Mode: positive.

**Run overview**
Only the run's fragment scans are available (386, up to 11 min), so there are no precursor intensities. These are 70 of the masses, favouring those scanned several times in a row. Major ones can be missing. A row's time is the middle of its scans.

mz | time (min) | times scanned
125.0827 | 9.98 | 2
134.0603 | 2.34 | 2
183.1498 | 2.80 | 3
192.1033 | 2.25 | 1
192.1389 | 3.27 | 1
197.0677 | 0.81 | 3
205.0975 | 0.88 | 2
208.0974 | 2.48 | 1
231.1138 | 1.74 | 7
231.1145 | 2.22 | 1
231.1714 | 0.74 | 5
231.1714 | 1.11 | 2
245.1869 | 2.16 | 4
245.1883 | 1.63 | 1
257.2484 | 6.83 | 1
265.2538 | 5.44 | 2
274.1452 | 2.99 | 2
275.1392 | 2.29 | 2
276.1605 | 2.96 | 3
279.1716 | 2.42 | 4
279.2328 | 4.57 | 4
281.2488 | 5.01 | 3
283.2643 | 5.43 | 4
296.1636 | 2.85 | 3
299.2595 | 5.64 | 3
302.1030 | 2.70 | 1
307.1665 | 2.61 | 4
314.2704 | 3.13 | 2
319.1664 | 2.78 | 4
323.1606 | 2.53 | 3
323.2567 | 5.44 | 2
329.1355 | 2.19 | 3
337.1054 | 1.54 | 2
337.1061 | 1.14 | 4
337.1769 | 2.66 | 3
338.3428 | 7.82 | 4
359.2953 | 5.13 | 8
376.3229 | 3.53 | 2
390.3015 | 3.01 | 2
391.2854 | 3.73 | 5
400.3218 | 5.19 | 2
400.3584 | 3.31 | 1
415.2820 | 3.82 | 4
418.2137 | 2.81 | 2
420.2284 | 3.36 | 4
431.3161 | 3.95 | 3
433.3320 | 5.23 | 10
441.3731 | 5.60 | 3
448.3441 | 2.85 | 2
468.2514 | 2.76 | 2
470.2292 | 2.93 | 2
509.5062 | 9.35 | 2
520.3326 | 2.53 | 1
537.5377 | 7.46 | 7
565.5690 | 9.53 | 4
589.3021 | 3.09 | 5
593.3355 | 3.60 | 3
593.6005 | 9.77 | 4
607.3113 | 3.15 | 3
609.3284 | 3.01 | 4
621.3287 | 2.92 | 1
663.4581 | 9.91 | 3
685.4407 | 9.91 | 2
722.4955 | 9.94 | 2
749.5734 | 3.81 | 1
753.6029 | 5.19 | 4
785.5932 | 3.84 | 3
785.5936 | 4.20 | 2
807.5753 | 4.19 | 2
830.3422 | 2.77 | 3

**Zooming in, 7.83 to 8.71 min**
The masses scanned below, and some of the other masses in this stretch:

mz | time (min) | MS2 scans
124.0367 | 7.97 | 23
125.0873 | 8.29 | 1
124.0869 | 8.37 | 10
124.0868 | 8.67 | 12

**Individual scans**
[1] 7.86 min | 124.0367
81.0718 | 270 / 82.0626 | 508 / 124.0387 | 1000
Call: Best ion formula, uncertain: C4H7NNaO2+. A better scan would help confirm this.

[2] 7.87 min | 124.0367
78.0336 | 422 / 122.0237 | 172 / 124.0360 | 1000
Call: Best ion formula, uncertain: C4H7NNaO2+. A better scan would help confirm this.

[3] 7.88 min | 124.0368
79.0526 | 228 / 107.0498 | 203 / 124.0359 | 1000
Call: Best ion formula, uncertain: C4H7NNaO2+. A better scan would help confirm this.

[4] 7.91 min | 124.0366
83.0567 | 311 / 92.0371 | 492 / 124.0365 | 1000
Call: Best ion formula, uncertain: C4H7NNaO2+. A better scan would help confirm this.

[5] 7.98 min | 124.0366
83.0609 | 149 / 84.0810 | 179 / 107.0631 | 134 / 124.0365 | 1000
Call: Best ion formula, uncertain: C4H7NNaO2+. A better scan would help confirm this.

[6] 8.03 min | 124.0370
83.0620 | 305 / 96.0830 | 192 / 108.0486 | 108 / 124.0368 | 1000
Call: Best ion formula, uncertain: C4H7NNaO2+. A better scan would help confirm this.

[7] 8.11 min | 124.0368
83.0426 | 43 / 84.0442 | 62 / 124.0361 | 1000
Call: Best ion formula, uncertain: C4H7NNaO2+. A better scan would help confirm this.
Annotated peaks:
84.0442 = C4H6NO+
124.0361 = C4H7NNaO2+ (precursor)

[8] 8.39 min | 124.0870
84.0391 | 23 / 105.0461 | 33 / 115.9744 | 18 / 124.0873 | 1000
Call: Likely formula C6H9N3 ([M+H]+, ion C6H10N3+).

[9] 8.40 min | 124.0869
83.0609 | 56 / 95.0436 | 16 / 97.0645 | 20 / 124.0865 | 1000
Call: The ion is C6H10N3+. A better scan would help confirm this.
Annotated peaks:
83.0609 = C4H7N2+
124.0865 = C6H10N3+ (precursor)

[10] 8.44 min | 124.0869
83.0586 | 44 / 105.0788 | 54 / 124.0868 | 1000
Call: The ion is C6H10N3+. A better scan would help confirm this.

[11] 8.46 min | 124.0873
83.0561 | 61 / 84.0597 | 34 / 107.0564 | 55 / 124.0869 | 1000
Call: Best ion formula, uncertain: C6H10N3+. A better scan would help confirm this.

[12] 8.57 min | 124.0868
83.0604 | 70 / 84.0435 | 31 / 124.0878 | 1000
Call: The ion is C6H10N3+. Class: Diazines. A better scan would help confirm this.
Annotated peaks:
83.0604 = C4H7N2+
124.0878 = C6H10N3+ (precursor)

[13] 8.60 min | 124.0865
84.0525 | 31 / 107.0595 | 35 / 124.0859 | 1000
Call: Likely formula C6H9N3 ([M+H]+, ion C6H10N3+). A better scan would help confirm this.
Annotated peaks:
107.0595 = C6H7N2+
124.0859 = C6H10N3+ (precursor)
Possible structures for C6H9N3 [M+H]+ (probability):
2-amino-4,6-dimethylpyrimidine, Cc1cc(C)nc(N)n1: 0.38
2,5-dimethylpyrimidin-4-amine, Cc1ncc(C)c(N)n1: 0.03
2,4,6-trimethyl-1,3,5-triazine, Cc1nc(C)nc(C)n1: 0.03
none of these: 0.56

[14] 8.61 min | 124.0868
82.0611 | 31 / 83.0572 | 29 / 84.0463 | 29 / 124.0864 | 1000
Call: The ion is C6H10N3+.

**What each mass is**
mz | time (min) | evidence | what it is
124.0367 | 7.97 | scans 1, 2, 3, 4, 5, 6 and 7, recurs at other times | tentatively C4H7NNaO2+ (perhaps background, or a peak's tail)
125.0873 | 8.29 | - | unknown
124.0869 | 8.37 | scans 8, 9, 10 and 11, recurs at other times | probably C6H9N3 [M+H]+ (perhaps background, or a peak's tail)
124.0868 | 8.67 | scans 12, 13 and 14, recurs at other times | probably C6H9N3 [M+H]+ (perhaps background, or a peak's tail)